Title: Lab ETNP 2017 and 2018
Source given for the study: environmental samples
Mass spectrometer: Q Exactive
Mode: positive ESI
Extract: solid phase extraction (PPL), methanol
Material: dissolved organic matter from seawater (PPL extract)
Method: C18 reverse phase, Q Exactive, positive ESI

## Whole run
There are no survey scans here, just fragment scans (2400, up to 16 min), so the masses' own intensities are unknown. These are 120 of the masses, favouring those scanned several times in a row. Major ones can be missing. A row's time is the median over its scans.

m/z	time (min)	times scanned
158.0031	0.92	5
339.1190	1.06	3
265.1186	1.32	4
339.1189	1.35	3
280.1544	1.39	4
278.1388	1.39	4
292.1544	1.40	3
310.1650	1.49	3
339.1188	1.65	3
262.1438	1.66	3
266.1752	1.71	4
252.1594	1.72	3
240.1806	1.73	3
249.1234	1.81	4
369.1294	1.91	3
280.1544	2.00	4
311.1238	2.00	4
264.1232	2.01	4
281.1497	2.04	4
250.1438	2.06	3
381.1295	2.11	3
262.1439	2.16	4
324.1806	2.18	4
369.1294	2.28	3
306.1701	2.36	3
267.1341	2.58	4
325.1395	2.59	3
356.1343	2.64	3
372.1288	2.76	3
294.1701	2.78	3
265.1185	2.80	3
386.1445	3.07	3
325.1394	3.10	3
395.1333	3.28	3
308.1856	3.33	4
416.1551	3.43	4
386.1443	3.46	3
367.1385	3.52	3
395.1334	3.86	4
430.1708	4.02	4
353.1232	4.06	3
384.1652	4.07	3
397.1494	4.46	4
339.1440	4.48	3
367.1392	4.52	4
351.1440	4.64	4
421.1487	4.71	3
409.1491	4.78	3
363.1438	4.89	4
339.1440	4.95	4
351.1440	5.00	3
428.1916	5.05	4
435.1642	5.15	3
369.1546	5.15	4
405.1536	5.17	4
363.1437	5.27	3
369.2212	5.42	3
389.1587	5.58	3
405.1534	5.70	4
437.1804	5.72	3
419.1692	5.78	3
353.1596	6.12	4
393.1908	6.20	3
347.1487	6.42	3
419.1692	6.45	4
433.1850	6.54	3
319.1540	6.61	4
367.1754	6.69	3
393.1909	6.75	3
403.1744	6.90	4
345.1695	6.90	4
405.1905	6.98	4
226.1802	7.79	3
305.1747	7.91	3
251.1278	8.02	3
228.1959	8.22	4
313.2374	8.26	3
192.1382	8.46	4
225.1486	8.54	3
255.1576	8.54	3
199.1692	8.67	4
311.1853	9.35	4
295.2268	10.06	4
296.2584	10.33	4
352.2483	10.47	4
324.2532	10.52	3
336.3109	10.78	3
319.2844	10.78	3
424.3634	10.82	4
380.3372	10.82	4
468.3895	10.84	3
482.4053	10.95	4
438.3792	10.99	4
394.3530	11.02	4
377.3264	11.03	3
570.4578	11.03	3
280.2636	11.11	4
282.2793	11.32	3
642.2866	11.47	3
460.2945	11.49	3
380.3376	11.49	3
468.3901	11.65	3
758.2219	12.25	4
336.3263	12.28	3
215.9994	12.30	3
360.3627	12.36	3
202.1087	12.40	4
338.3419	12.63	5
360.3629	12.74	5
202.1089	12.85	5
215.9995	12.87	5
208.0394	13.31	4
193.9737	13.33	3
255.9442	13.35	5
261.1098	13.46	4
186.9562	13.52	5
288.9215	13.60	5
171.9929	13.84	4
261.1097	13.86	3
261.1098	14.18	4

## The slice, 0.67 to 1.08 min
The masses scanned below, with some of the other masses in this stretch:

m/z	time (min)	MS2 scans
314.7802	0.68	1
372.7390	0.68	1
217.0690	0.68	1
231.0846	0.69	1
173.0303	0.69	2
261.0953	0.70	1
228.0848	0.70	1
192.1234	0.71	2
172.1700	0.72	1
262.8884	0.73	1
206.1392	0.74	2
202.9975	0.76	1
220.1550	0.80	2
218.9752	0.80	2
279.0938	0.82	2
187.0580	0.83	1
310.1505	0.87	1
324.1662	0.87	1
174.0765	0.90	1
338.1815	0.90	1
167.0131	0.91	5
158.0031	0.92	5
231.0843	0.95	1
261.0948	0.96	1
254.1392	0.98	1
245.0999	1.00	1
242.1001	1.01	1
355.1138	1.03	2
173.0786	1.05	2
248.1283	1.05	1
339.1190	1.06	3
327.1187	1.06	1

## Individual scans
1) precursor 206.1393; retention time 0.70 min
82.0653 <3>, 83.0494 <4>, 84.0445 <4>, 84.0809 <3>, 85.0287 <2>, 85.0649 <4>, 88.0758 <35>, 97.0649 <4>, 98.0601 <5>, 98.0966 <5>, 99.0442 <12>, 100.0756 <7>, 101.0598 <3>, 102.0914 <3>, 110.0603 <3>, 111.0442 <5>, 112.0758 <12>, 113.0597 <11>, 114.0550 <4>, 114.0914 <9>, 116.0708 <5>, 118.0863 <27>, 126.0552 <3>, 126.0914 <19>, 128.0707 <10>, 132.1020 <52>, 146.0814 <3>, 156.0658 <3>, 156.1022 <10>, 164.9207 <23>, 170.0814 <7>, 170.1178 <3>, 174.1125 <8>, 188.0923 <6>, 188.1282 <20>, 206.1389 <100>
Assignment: Likely formula C9H19NO4 ([M+H]+, ion C9H20NO4+).
Fragment ions: 82.0653 = C5H8N+; 83.0494 = C5H7O+; 84.0445 = C4H6NO+; 84.0809 = C5H10N+; 85.0287 = C4H5O2+; 85.0649 = C5H9O+; 88.0758 = C4H10NO+; 97.0649 = C6H9O+; 98.0601 = C5H8NO+; 98.0966 = C6H12N+; 99.0442 = C5H7O2+; 100.0756 = C5H10NO+; 101.0598 = C5H9O2+; 102.0914 = C5H12NO+; 110.0603 = C6H8NO+; 111.0442 = C6H7O2+; 112.0758 = C6H10NO+; 113.0597 = C6H9O2+; 114.0914 = C6H12NO+; 116.0708 = C5H10NO2+; 118.0863 = C5H12NO2+; 126.0552 = C6H8NO2+; 126.0914 = C7H12NO+; 128.0707 = C6H10NO2+; 132.1020 = C6H14NO2+; 146.0814 = C6H12NO3+; 156.1022 = C8H14NO2+; 170.1178 = C9H16NO2+; 174.1125 = C8H16NO3+; 188.1282 = C9H18NO3+; 206.1389 = precursor

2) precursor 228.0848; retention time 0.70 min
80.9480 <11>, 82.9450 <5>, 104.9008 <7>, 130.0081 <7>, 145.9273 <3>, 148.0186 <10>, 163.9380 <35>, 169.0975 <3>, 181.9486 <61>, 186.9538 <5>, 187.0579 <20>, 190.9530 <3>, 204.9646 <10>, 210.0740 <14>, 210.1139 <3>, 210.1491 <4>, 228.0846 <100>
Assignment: Tentative composition C8H15NNaO5+. A better scan would help confirm this.

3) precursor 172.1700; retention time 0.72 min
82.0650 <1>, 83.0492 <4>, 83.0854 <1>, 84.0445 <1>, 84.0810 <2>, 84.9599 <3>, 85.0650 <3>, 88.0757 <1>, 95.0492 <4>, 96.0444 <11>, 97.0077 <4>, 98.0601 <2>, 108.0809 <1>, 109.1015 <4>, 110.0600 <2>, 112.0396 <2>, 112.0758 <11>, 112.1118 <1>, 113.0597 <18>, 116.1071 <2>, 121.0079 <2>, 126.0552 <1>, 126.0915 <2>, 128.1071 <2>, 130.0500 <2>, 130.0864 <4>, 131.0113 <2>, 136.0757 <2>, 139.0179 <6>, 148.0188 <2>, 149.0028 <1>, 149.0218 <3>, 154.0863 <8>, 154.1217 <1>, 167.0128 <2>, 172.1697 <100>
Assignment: Tentative composition C10H22NO+.

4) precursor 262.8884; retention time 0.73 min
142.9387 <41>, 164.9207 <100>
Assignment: Likely inorganic or metal-containing ion.

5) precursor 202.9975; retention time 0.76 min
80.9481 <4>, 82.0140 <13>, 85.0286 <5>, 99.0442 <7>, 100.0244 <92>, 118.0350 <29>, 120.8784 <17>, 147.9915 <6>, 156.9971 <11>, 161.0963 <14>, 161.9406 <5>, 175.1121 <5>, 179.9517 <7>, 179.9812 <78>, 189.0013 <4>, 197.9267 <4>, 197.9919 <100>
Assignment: Probably not a sample metabolite as such: magnesium adduct ion, MgC4H7N2O4S+.

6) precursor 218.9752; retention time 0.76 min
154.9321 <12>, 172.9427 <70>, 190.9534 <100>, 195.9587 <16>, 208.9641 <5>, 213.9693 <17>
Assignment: Likely inorganic or metal-containing ion.

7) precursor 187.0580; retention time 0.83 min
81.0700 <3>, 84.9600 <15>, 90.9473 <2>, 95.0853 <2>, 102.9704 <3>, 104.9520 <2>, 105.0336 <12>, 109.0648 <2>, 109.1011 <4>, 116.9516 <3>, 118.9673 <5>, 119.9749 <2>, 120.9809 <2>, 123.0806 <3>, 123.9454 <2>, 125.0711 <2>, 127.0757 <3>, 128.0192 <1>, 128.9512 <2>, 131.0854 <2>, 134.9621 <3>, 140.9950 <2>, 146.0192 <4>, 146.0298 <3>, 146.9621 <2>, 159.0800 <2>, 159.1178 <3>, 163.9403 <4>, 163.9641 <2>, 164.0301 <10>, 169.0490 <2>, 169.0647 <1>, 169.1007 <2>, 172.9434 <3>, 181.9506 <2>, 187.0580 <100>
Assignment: Tentative composition C6H12NaO5+. A better scan would help confirm this.

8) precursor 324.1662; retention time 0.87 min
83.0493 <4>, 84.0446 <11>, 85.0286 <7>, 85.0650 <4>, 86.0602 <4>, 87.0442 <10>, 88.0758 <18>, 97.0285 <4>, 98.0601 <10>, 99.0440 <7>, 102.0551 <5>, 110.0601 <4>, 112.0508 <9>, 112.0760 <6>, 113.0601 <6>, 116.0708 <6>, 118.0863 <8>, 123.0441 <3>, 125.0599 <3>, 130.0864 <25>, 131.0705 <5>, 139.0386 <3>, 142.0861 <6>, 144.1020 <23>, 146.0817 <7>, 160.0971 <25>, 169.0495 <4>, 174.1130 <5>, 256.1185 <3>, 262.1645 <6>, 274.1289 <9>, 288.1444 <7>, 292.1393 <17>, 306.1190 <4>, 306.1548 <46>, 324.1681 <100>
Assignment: Precursor loses H2O to 306.1548, CH4O to 292.1393, 2 H2O to 288.1444, C6H12O6 to 144.1020. Formula candidates: C13H26NO8+, score 0.80. If C13H26NO8+: peaks explained: 306.1548 C13H24NO7+, 292.1393 C12H22NO7+, 288.1444 C13H22NO6+, 274.1289 C12H20NO6+, 262.1645 C12H24NO5+, 256.1185 C12H18NO5+, 174.1130 C8H16NO3+, 169.0495 C8H9O4+, 160.0971 C7H14NO3+, 146.0817 C6H12NO3+, 144.1020 C7H14NO2+, 142.0861 C7H12NO2+, 139.0386 C7H7O3+, 131.0705 C6H11O3+, 130.0864 C6H12NO2+, 125.0599 C7H9O2+, 123.0441 C7H7O2+, 118.0863 C5H12NO2+, 116.0708 C5H10NO2+, 113.0601 C6H9O2+, 112.0760 C6H10NO+, 110.0601 C6H8NO+, 102.0551 C4H8NO2+, 99.0440 C5H7O2+, 98.0601 C5H8NO+, 97.0285 C5H5O2+, 88.0758 C4H10NO+, 87.0442 C4H7O2+, 86.0602 C4H8NO+, 85.0650 C5H9O+, 85.0286 C4H5O2+, 84.0446 C4H6NO+, 83.0493 C5H7O+.

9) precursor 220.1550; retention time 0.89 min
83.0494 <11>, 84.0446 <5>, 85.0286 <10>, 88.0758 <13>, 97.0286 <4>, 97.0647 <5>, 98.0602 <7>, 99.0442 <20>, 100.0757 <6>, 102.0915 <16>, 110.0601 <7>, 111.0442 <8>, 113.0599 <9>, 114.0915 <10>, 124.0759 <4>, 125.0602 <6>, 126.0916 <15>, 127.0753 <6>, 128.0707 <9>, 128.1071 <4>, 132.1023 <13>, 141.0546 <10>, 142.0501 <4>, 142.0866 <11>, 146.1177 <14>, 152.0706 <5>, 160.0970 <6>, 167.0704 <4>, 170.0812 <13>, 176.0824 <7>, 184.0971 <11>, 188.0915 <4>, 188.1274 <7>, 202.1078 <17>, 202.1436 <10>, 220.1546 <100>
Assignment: Likely formula C10H21NO4 ([M+H]+, ion C10H22NO4+).
Fragment ions: 83.0494 = C5H7O+; 84.0446 = C4H6NO+; 85.0286 = C4H5O2+; 88.0758 = C4H10NO+; 97.0286 = C5H5O2+; 97.0647 = C6H9O+; 98.0602 = C5H8NO+; 99.0442 = C5H7O2+; 100.0757 = C5H10NO+; 102.0915 = C5H12NO+; 110.0601 = C6H8NO+; 111.0442 = C6H7O2+; 113.0599 = C6H9O2+; 114.0915 = C6H12NO+; 124.0759 = C7H10NO+; 125.0602 = C7H9O2+; 126.0916 = C7H12NO+; 127.0753 = C7H11O2+; 128.1071 = C7H14NO+; 132.1023 = C6H14NO2+; 142.0866 = C7H12NO2+; 146.1177 = C7H16NO2+; 160.0970 = C7H14NO3+; 188.1274 = C9H18NO3+; 202.1436 = C10H20NO3+; 220.1546 = precursor

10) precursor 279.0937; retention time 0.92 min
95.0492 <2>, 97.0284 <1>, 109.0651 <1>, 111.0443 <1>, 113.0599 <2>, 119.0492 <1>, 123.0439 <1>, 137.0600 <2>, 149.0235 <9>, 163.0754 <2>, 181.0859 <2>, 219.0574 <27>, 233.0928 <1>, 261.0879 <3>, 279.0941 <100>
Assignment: Tentative composition C18H16OP+.

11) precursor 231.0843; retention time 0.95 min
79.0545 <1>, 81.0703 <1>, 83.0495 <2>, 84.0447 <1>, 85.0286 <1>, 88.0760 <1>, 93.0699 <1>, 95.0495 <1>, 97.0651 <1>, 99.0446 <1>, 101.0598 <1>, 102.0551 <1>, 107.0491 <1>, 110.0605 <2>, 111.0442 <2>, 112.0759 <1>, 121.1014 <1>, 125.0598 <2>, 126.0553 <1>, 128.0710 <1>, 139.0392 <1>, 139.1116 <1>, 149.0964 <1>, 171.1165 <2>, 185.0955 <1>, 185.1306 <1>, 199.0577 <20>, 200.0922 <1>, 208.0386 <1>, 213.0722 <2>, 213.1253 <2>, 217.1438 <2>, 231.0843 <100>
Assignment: Likely formula C8H16O6 ([M+Na]+, ion C8H16NaO6+). A better scan would help confirm this.
Fragment ions: 79.0545 = C6H7+; 81.0703 = C6H9+; 83.0495 = C5H7O+; 85.0286 = C4H5O2+; 93.0699 = C7H9+; 95.0495 = C6H7O+; 97.0651 = C6H9O+; 99.0446 = C5H7O2+; 101.0598 = C5H9O2+; 107.0491 = C7H7O+; 111.0442 = C6H7O2+; 125.0598 = C7H9O2+; 139.0392 = C7H7O3+; 199.0577 = C7H12NaO5+; 231.0843 = precursor

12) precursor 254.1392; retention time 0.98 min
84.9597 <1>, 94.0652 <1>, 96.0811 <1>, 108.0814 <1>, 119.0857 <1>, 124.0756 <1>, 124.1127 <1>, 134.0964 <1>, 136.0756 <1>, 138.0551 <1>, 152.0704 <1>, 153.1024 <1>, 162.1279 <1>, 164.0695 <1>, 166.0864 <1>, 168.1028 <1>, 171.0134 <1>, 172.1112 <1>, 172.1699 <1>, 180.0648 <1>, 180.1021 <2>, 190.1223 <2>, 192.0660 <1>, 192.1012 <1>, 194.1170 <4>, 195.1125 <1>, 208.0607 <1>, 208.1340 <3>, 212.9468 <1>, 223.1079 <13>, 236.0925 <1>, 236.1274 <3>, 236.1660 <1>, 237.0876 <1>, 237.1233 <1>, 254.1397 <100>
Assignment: Tentative composition C13H20NO4+. A better scan would help confirm this.

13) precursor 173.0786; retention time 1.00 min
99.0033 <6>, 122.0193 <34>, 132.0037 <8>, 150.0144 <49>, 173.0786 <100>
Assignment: Tentative composition C6H14NaO4+. A better scan would help confirm this.

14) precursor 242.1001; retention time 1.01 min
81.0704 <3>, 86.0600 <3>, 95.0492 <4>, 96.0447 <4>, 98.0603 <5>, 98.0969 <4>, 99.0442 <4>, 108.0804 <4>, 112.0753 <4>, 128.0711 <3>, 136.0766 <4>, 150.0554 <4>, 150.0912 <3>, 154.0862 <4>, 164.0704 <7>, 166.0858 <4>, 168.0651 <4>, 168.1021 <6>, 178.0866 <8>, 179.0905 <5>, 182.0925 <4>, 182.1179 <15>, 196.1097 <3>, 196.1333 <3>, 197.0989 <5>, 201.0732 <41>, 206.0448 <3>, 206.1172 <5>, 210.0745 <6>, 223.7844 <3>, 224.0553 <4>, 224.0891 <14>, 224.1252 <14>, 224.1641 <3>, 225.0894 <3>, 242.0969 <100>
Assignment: Precursor loses H2O to 224.0891, CH4O to 210.0745. Small ions: 168.0651 C8H10NO3+, 128.0711 C6H10NO2+, 112.0753 C6H10NO+, 108.0804 C7H10N+, 99.0442 C5H7O2+, 98.0969 C6H12N+, 98.0603 C5H8NO+, 86.0600 C4H8NO+, 81.0704 C6H9+.

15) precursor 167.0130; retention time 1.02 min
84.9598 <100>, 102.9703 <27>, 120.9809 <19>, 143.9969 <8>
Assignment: Likely inorganic or metal-containing ion.

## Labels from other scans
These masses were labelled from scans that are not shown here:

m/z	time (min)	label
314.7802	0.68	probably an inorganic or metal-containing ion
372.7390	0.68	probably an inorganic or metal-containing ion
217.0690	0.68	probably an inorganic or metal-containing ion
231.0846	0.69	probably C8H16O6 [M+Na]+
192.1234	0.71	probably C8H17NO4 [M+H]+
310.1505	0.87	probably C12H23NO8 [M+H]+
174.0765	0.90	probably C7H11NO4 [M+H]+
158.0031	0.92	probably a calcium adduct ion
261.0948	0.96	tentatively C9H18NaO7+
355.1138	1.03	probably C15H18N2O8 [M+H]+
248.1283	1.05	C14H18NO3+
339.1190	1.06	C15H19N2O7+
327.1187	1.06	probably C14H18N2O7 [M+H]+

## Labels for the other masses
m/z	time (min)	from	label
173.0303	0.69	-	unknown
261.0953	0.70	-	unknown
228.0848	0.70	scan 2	tentatively C8H15NNaO5+
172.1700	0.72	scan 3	tentatively C10H22NO+
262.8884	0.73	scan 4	probably an inorganic or metal-containing ion
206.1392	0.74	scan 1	probably C9H19NO4 [M+H]+
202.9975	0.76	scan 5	probably a magnesium adduct ion
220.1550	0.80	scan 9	probably C10H21NO4 [M+H]+
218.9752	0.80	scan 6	probably an inorganic or metal-containing ion
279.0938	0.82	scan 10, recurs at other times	tentatively C18H16OP+ (perhaps background, or a peak's tail)
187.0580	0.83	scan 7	tentatively C6H12NaO5+
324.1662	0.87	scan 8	unknown
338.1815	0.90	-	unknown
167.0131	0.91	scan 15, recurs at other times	probably an inorganic or metal-containing ion (perhaps background, or a peak's tail)
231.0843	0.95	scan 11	probably C8H16O6 [M+Na]+
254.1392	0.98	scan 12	tentatively C13H20NO4+
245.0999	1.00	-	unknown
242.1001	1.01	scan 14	unknown
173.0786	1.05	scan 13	tentatively C6H14NaO4+